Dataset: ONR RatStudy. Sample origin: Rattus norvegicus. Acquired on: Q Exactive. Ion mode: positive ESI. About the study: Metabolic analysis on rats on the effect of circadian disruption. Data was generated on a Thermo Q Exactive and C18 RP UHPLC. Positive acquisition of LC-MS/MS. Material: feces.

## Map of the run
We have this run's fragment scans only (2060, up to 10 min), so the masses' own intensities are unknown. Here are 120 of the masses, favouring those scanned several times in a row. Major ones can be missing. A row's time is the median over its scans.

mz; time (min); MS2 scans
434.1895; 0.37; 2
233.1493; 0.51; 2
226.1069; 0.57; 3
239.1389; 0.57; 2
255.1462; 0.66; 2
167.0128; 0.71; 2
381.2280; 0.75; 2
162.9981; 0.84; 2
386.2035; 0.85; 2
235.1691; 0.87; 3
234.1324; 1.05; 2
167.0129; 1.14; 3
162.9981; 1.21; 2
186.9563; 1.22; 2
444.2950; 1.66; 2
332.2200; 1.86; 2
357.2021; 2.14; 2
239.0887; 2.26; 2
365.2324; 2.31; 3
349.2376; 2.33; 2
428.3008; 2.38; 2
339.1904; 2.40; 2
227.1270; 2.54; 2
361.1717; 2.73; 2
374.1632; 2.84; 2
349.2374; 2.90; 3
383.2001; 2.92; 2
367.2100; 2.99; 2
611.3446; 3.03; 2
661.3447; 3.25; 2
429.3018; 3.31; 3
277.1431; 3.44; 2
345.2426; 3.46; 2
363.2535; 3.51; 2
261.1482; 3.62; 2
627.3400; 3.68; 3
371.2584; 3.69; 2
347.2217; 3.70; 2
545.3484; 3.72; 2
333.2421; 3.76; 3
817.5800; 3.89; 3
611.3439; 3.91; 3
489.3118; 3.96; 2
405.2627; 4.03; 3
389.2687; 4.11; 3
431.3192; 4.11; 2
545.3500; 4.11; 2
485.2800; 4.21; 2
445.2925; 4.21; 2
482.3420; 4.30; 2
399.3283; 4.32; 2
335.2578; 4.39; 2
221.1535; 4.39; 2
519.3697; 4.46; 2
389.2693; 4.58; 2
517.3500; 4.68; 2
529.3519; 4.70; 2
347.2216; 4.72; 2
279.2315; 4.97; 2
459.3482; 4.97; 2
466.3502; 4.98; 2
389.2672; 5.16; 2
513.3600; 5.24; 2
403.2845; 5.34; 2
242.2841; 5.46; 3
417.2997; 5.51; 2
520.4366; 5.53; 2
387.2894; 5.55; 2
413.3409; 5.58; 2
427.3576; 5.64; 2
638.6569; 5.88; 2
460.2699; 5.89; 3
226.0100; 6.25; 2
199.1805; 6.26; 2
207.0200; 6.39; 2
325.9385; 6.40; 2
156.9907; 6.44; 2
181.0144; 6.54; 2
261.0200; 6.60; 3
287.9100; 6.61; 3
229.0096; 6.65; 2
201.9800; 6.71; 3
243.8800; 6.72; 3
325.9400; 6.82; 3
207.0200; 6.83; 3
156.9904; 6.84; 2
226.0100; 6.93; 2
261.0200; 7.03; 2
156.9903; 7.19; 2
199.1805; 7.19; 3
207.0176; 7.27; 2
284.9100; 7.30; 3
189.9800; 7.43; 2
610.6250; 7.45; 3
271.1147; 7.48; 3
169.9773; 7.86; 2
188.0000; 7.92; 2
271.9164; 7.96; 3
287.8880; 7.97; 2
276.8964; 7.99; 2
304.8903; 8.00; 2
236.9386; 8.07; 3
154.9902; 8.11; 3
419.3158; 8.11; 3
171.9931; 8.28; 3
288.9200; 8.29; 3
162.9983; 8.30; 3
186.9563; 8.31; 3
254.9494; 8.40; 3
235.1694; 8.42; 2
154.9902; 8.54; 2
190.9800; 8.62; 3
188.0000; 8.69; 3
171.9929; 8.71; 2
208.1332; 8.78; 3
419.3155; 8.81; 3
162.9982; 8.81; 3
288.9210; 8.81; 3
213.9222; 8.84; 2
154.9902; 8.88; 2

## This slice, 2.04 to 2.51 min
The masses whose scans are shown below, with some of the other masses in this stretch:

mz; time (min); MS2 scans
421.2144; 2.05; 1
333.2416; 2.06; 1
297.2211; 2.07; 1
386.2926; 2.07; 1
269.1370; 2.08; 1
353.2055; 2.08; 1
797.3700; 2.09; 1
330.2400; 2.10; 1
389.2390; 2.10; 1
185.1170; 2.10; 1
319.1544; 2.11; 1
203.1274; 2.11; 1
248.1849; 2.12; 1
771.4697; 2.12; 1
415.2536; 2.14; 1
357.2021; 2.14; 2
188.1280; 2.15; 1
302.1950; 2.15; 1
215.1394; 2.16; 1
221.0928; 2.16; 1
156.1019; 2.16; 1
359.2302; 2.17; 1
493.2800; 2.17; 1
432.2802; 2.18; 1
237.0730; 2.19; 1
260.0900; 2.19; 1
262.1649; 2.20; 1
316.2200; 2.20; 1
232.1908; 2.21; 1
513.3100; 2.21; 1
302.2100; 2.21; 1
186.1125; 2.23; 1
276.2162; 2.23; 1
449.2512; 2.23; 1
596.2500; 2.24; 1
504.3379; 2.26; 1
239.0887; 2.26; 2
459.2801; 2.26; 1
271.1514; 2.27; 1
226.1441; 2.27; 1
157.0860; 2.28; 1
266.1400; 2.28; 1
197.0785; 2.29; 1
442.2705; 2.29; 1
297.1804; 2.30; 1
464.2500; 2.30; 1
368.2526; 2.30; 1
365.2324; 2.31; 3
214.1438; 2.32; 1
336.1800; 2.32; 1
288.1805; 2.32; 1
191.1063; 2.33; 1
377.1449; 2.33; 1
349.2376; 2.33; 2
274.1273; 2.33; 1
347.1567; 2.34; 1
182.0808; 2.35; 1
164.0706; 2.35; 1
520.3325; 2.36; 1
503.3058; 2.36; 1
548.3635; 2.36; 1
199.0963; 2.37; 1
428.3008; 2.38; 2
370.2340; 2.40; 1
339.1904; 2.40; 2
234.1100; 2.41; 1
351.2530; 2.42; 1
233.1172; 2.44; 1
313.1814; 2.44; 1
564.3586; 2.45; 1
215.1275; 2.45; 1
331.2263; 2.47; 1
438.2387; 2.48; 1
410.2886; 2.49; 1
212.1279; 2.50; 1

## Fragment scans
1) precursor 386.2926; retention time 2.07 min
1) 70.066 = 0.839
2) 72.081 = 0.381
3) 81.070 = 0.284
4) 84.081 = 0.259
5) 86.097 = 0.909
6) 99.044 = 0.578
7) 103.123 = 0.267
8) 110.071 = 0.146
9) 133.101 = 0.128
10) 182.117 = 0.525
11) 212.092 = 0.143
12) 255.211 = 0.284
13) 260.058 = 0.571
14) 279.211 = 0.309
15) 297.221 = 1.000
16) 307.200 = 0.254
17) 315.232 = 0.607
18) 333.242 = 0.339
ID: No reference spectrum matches. Formula: undetermined. By mass alone: 103.123 C5H15N2+, 86.097 C5H12N+, 81.070 C6H9+, 72.081 C4H10N+, 70.066 C4H8N+.

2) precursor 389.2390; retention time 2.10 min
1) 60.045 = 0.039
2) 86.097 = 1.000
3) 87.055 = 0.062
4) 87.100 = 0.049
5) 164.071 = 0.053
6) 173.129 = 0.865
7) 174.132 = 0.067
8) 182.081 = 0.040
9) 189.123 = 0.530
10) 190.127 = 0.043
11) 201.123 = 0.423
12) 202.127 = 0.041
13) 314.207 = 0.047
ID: C17H33N4O6+; most likely C17H32N4O6 as [M+H]+. No structure assigned.
Possible structures for C17H32N4O6 [M+H]+ (probability): 0.12 CC(C)CC(NC(=O)C(N)CO)C(=O)NC(CC(C)C)C(=O)NCC(=O)O (in silico); 0.03 CCC(C)C(NC(=O)C(N)CO)C(=O)NC(CC(C)C)C(=O)NCC(=O)O (in silico); 0.85 other

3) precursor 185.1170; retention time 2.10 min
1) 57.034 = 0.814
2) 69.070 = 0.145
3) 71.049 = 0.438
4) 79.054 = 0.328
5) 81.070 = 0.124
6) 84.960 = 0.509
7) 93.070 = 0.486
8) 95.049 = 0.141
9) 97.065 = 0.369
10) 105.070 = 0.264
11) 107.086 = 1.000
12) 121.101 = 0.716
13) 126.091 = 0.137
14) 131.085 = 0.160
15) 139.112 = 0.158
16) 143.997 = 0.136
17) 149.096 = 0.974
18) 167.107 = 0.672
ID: C10H17O3+; most likely C10H16O3 as [M+H]+. No structure assigned.

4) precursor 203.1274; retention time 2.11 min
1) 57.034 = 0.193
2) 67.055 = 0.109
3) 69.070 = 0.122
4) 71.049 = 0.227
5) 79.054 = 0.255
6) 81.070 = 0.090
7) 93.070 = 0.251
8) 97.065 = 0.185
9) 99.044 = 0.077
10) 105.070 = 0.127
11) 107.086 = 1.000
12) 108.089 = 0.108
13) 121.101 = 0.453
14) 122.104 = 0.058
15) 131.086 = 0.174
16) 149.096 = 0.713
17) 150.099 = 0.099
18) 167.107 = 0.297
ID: C10H19O4+; most likely C10H18O4 as [M+H]+. No structure assigned.

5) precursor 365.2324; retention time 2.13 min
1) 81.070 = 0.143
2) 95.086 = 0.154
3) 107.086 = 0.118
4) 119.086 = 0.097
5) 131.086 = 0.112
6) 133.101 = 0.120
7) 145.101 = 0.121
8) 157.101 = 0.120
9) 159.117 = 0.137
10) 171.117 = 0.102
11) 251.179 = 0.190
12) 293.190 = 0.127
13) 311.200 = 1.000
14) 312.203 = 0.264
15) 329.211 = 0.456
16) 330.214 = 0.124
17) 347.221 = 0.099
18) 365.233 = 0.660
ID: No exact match. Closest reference: 3alpha,6beta,7beta,12alpha-Tetrahydroxy-5beta-cholan-24-oic Acid, CC(CCC(=O)O)C1CCC2C3C(O)C(O)C4CC(O)CCC4(C)C3CC(O)C12C ([M+H-H2O]+ 407.2792), shifted by -42.0470 (-C3H6). Ion formula C21H33O5+. The formula is firmer than the structure.

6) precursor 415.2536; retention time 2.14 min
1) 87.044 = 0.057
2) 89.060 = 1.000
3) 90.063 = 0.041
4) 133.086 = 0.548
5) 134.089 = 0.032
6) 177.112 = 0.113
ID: C18H38O10, [M+H]+: Nonaethylene glycol or an isomer (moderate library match). OCCOCCOCCOCCOCCOCCOCCOCCOCCO. Belongs to Organic oxygen compounds > Organooxygen compounds.

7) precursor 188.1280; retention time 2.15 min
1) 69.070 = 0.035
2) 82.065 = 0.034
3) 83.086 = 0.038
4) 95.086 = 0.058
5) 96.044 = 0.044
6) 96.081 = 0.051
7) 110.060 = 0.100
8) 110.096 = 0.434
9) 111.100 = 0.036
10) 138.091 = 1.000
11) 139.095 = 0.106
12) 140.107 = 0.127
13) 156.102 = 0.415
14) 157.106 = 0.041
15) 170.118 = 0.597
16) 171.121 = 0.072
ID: C9H18NO3+; most likely C9H17NO3 as [M+H]+. No structure assigned.

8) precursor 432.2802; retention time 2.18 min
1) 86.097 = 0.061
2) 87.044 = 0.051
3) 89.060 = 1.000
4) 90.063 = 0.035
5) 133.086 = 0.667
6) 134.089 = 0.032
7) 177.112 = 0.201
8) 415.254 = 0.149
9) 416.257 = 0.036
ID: Elutes with scan 6, and together they fit one molecule, C18H38O10, as [M+H]+ there and [M+NH4]+ here. Likely Nonaethylene glycol, OCCOCCOCCOCCOCCOCCOCCOCCOCCO (C18H38O10, [M+NH4]+). Class: Organooxygen compounds.
Possible structures for C18H38O10 [M+NH4]+ (probability): 0.87 Nonaethylene glycol, OCCOCCOCCOCCOCCOCCOCCOCCOCCO; 0.13 other

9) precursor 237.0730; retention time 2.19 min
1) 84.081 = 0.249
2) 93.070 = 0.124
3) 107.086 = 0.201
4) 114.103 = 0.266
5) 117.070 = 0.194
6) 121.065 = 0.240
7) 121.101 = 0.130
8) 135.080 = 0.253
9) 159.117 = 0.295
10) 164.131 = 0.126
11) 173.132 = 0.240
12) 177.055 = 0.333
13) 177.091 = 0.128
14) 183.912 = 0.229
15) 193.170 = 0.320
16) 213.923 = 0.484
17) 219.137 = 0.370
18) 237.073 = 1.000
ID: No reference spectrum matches. Formula: undetermined. By mass alone: 107.086 C8H11+, 93.070 C7H9+, 84.081 C5H10N+.

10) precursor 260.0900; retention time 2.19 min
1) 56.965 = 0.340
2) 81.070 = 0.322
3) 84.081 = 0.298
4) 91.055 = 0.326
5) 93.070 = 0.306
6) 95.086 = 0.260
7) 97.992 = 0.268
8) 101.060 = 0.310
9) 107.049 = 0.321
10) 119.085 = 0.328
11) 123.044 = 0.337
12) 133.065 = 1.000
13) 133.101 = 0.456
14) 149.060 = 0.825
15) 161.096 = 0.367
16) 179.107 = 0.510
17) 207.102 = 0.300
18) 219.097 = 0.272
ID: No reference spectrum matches. Formula: undetermined. By mass alone: 133.101 C10H13+, 119.085 C9H11+, 93.070 C7H9+, 91.055 C7H7+, 81.070 C6H9+.

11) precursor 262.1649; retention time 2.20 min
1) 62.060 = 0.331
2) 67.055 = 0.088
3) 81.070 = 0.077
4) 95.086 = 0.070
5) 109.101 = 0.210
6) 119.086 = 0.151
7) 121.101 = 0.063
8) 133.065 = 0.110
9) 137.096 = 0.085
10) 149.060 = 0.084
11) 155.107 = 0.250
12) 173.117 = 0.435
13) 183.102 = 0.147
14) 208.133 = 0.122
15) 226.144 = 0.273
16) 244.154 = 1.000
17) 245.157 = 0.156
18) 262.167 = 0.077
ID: C12H24NO5+; most likely C12H23NO5 as [M+H]+. No structure assigned.

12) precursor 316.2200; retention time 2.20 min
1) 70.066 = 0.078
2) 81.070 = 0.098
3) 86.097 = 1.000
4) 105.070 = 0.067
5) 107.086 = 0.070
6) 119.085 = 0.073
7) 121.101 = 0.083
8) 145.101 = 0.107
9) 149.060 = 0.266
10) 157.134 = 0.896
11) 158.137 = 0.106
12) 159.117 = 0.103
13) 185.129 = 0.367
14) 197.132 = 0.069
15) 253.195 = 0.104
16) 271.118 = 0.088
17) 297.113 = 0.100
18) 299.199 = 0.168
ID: C15H30N3O4+; most likely C15H29N3O4 as [M+H]+. No structure assigned.
Possible structures for C15H29N3O4 [M+H]+ (probability): 0.08 Ala-Ile-Ile, CCC(C)C(NC(=O)C(NC(=O)C(C)N)C(C)CC)C(=O)O; 0.06 Ala-Ile-Leu, CCC(C)C(NC(=O)C(C)N)C(=O)NC(CC(C)C)C(=O)O; 0.05 Ala-Leu-Ile, CCC(C)C(NC(=O)C(CC(C)C)NC(=O)C(C)N)C(=O)O; 0.03 Ala-Leu-Leu, CC(C)CC(NC(=O)C(CC(C)C)NC(=O)C(C)N)C(=O)O; 0.78 other

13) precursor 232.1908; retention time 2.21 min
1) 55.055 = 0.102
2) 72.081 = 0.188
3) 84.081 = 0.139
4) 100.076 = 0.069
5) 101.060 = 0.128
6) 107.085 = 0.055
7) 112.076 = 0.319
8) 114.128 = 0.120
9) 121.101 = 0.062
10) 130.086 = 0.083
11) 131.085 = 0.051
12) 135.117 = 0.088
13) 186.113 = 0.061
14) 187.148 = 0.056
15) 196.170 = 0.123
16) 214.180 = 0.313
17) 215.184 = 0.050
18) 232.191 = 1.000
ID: C12H26NO3+; most likely C12H25NO3 as [M+H]+. No structure assigned.

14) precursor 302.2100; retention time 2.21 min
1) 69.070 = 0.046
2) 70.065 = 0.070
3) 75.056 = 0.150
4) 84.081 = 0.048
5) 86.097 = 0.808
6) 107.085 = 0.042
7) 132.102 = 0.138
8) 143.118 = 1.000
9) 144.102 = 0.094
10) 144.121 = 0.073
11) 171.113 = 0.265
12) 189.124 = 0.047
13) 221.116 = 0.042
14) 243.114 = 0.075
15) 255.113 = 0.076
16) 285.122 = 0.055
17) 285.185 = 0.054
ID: C14H28N3O4+; most likely C14H27N3O4 as [M+H]+. No structure assigned.
Possible structures for C14H27N3O4 [M+H]+ (probability): 0.17 Gly-Ile-Ile, CCC(C)C(NC(=O)C(NC(=O)CN)C(C)CC)C(=O)O; 0.05 Gly-Leu-Ile, CCC(C)C(NC(=O)C(CC(C)C)NC(=O)CN)C(=O)O; 0.04 Gly-Ile-Leu, CCC(C)C(NC(=O)CN)C(=O)NC(CC(C)C)C(=O)O; 0.74 other

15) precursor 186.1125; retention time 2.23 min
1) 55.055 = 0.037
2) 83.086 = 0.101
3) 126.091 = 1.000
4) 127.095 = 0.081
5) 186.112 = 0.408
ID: Composition C9H16NO3+; not identified further.

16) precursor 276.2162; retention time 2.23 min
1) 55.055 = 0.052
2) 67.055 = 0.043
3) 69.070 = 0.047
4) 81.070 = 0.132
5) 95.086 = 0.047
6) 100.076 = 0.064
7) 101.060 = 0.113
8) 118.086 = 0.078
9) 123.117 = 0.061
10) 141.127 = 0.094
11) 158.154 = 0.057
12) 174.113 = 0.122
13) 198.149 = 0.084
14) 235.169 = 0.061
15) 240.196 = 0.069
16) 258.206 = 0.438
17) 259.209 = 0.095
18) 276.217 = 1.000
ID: C14H30NO4+; most likely C14H29NO4 as [M+H]+. No structure assigned.

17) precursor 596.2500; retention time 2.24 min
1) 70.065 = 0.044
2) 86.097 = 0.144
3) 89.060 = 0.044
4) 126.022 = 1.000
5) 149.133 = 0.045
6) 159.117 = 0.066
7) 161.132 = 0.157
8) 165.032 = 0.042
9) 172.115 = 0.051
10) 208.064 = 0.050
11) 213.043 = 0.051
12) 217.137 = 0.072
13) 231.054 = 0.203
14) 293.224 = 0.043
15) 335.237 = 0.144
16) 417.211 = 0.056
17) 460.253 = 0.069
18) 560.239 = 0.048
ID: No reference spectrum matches. Formula: undetermined. By mass alone: 161.132 C12H17+, 159.117 C12H15+, 86.097 C5H12N+.

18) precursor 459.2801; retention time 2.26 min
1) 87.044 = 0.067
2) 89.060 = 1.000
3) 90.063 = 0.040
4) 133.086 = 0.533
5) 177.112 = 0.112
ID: [M+H]+ of C20H42O11: decaethylene glycol, OCCOCCOCCOCCOCCOCCOCCOCCOCCOCCO. Class: Organooxygen compounds.
Possible structures for C20H42O11 [M+H]+ (probability): 0.92 decaethylene glycol, OCCOCCOCCOCCOCCOCCOCCOCCOCCOCCO; 0.08 other

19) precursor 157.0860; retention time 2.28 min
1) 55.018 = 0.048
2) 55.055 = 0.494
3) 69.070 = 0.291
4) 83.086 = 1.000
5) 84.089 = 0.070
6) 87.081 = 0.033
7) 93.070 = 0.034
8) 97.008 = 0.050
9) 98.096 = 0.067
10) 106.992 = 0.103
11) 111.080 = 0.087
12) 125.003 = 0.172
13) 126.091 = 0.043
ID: C8H13O3+; most likely C8H12O3 as [M+H]+. No structure assigned.
Possible structures (probability): 0.19 Suberic acid, O=C(O)CCCCCCC(=O)O as [M+H-H2O]+; 0.06 4,4-dimethyloxepane-2,7-dione, CC1(C)CCC(=O)OC(=O)C1 as [M+H]+; 0.05 3-ethyl-3-methyloxane-2,6-dione, CCC1(C)CCC(=O)OC1=O as [M+H]+; 0.04 3,3-dimethyloxepane-2,7-dione, CC1(C)CCCC(=O)OC1=O as [M+H]+; 0.04 oxonane-2,9-dione, O=C1CCCCCCC(=O)O1 as [M+H]+; 0.62 other

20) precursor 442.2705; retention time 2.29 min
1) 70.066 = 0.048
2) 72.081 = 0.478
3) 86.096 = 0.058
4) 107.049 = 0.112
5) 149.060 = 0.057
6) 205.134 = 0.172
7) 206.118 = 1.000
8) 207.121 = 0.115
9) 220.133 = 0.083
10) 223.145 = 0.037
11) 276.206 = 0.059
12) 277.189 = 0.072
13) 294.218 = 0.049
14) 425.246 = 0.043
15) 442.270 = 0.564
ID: C25H36N3O4+; most likely C25H35N3O4 as [M+H]+. No structure assigned. Class: Phenols.
Possible structures for C25H35N3O4 [M+H]+ (probability): 0.17 NCCCCN(CCCNC(=O)CCc1ccc(O)cc1)C(=O)CCc1ccc(O)cc1 (in silico); 0.03 O=C(CCc1ccc(O)cc1)NCCCCNCCCNC(=O)CCc1ccc(O)cc1 (in silico); 0.80 other

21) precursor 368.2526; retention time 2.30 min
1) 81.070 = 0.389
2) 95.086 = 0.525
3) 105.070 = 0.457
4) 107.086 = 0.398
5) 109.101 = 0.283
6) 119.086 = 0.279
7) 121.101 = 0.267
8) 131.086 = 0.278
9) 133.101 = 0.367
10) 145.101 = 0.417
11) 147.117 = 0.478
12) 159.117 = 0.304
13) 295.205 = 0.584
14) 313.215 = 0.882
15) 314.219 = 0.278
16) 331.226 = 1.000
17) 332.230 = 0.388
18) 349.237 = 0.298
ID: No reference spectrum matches. Formula: undetermined. By mass alone: 147.117 C11H15+, 145.101 C11H13+, 107.086 C8H11+, 105.070 C8H9+, 95.086 C7H11+.

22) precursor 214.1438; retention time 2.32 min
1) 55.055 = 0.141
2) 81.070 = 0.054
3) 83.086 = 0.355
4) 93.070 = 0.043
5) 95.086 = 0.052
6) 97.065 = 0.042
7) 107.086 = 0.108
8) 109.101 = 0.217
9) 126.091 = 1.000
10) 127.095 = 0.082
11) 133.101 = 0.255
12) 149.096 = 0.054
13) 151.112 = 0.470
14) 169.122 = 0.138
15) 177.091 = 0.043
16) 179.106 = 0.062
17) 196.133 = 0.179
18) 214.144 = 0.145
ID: Composition C11H20NO3+; not identified further.

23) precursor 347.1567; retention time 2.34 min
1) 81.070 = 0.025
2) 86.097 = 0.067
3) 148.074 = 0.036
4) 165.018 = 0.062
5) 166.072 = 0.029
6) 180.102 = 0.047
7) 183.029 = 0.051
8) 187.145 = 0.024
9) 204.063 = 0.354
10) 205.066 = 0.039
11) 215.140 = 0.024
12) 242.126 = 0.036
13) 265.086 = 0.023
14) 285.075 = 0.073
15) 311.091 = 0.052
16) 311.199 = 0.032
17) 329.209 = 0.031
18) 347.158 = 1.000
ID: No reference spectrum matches. Formula: undetermined. By mass alone: 86.097 C5H12N+, 81.070 C6H9+.

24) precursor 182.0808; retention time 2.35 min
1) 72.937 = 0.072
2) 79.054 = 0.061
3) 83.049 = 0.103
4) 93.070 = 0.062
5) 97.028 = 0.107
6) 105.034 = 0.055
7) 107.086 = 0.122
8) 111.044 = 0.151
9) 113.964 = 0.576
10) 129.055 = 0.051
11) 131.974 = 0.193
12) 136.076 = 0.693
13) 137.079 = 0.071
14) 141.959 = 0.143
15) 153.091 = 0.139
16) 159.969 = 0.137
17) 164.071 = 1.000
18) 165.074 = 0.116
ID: C9H12NO3+; most likely C9H11NO3 as [M+H]+. No structure assigned.

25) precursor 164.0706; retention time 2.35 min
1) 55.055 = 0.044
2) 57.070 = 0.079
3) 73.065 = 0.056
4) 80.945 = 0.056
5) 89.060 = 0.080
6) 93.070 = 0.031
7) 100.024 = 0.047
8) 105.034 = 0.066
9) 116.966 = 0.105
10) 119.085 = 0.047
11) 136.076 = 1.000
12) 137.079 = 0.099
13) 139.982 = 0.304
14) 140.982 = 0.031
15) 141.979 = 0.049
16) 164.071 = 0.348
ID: Elutes with scan 24, and the two masses fit one molecule, C9H11NO3, as [M+H]+ there and [M+H-H2O]+ here. So this ion is probably C9H10NO2+.
Possible structures for C9H11NO3 [M+H-H2O]+ (probability): 0.15 Tyrosine, NC(Cc1ccc(O)cc1)C(=O)O; 0.85 other

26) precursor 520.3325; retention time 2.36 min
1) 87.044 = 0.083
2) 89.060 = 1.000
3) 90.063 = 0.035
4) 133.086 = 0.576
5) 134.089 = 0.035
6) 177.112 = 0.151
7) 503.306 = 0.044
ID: Putatively undecaethylene glycol (C22H46O12, [M+NH4]+): OCCOCCOCCOCCOCCOCCOCCOCCOCCOCCOCCO. Compound class: Organooxygen compounds.

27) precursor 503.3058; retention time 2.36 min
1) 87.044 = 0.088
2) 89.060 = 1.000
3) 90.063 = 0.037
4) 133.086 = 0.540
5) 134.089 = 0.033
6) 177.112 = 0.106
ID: Elutes with scan 26, and the two masses fit one molecule, C22H46O12, as [M+NH4]+ there and [M+H]+ here. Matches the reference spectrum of undecaethylene glycol. Formula C22H46O12, ion [M+H]+, structure OCCOCCOCCOCCOCCOCCOCCOCCOCCOCCOCCO.

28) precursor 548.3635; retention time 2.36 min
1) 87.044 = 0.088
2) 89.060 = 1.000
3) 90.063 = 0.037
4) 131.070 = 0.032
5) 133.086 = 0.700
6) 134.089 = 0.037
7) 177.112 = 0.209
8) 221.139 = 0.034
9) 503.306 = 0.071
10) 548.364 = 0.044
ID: C24H54NO12+; most likely C24H50O12 as [M+NH4]+. No structure assigned. Class: Organooxygen compounds.
Possible structures for C24H50O12 [M+NH4]+ (probability): 0.13 CCOCCOCCOCCOCCOCCOCCOCCOCCOCCOCCOCCO (in silico); 0.87 other

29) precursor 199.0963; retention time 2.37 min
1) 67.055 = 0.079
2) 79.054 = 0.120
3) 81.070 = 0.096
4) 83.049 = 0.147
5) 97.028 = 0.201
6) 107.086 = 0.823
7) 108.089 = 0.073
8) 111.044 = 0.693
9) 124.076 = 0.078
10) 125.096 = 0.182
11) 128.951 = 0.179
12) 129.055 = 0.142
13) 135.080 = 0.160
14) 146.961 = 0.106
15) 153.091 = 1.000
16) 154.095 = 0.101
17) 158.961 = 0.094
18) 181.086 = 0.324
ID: Composition C10H15O4+; not identified further.

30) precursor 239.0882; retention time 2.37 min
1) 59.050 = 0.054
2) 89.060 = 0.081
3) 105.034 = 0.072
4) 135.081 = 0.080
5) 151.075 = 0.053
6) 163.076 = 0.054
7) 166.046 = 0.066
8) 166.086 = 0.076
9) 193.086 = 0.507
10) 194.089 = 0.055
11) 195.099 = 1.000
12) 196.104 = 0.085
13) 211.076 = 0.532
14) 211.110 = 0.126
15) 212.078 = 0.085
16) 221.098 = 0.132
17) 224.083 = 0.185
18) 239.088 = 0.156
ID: Ion formula probably C10H16NaO5+. This scan alone may not settle the call.

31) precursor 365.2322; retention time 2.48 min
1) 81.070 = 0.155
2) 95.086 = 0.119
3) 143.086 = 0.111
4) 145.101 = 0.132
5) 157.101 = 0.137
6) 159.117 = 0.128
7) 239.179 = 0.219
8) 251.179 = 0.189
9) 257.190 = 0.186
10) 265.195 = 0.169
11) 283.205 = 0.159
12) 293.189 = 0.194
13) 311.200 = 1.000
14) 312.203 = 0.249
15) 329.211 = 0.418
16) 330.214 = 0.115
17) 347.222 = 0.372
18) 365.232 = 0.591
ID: Composition C21H33O5+; not identified further.

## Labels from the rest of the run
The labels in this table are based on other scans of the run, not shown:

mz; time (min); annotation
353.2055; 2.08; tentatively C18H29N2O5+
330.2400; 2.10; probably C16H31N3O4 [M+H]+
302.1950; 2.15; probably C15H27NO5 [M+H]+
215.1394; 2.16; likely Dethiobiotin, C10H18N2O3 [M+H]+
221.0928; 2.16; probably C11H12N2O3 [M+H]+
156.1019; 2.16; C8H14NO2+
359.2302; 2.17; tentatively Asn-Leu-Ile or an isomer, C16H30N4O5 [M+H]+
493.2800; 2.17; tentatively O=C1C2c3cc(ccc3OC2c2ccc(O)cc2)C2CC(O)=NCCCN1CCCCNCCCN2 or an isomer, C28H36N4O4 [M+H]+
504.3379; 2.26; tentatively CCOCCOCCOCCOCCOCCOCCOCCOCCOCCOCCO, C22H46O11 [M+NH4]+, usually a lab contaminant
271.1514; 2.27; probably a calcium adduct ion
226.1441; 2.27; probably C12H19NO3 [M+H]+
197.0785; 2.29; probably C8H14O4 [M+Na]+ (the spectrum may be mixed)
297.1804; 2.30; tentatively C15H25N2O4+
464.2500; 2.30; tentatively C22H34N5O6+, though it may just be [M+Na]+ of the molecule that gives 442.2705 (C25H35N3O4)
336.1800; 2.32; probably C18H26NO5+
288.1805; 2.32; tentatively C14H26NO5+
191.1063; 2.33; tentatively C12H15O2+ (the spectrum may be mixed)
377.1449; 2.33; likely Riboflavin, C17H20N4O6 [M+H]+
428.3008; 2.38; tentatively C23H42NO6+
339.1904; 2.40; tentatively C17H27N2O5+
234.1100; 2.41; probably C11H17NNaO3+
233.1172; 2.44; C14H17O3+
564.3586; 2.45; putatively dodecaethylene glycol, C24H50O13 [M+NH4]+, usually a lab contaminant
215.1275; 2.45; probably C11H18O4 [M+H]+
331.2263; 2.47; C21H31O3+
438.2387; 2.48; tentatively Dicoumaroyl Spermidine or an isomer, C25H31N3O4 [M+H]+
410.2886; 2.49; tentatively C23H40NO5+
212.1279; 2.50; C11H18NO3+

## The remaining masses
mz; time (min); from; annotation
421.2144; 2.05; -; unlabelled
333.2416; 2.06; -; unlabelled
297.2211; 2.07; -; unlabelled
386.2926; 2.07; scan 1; unlabelled
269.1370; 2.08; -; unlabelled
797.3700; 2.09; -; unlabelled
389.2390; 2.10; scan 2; probably C17H32N4O6 [M+H]+
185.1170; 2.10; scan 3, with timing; probably [M+H-H2O]+ of the molecule that gives 203.1274 (C10H18O4)
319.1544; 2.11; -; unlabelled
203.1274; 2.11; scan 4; probably C10H18O4 [M+H]+
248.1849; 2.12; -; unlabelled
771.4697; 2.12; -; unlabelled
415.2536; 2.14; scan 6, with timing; probably [M+H]+ of the molecule that gives 432.2802 (likely Nonaethylene glycol), usually a lab contaminant
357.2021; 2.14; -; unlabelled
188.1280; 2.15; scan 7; probably C9H17NO3 [M+H]+
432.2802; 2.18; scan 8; likely Nonaethylene glycol, C18H38O10 [M+NH4]+, usually a lab contaminant
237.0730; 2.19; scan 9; unlabelled
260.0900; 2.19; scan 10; unlabelled
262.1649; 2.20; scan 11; probably C12H23NO5 [M+H]+
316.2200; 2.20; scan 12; probably C15H29N3O4 [M+H]+
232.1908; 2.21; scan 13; probably C12H25NO3 [M+H]+
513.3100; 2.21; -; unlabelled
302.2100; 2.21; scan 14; probably C14H27N3O4 [M+H]+
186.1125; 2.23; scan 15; C9H16NO3+
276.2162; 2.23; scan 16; probably C14H29NO4 [M+H]+
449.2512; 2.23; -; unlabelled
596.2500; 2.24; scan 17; unlabelled
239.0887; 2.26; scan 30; tentatively C10H16NaO5+
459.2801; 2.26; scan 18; decaethylene glycol, C20H42O11 [M+H]+, usually a lab contaminant
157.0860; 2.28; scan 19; probably C8H12O3 [M+H]+
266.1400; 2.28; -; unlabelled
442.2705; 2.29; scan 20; probably C25H35N3O4 [M+H]+
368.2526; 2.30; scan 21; unlabelled
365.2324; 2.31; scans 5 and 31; C21H33O5+
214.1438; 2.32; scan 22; C11H20NO3+
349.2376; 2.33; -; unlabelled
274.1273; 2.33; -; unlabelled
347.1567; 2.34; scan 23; unlabelled
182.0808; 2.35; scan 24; probably C9H11NO3 [M+H]+
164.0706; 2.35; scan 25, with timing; probably [M+H-H2O]+ of the molecule that gives 182.0808 (C9H11NO3)
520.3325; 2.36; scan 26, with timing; probably [M+NH4]+ of the molecule that gives 503.3058 (putatively undecaethylene glycol), usually a lab contaminant
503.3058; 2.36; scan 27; putatively undecaethylene glycol, C22H46O12 [M+H]+, usually a lab contaminant
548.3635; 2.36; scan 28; probably C24H50O12 [M+NH4]+, in a PEG-type series, so probably a contaminant
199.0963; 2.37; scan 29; C10H15O4+
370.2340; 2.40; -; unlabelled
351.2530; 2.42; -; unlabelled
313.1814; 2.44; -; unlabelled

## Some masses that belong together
- At 2.11 min, 2 masses probably come from one molecule, C10H18O4: 203.1274 [M+H]+ and 185.1170 [M+H-H2O]+.
- At 2.18 min, 2 masses probably come from one molecule, likely Nonaethylene glycol (C18H38O10), usually a lab contaminant: 432.2802 [M+NH4]+ and 415.2536 [M+H]+.
- At 2.35 min, 2 masses probably come from one molecule, C9H11NO3: 182.0808 [M+H]+ and 164.0706 [M+H-H2O]+.
- At 2.36 min, 2 masses probably come from one molecule, putatively undecaethylene glycol (C22H46O12), usually a lab contaminant: 503.3058 [M+H]+ and 520.3325 [M+NH4]+.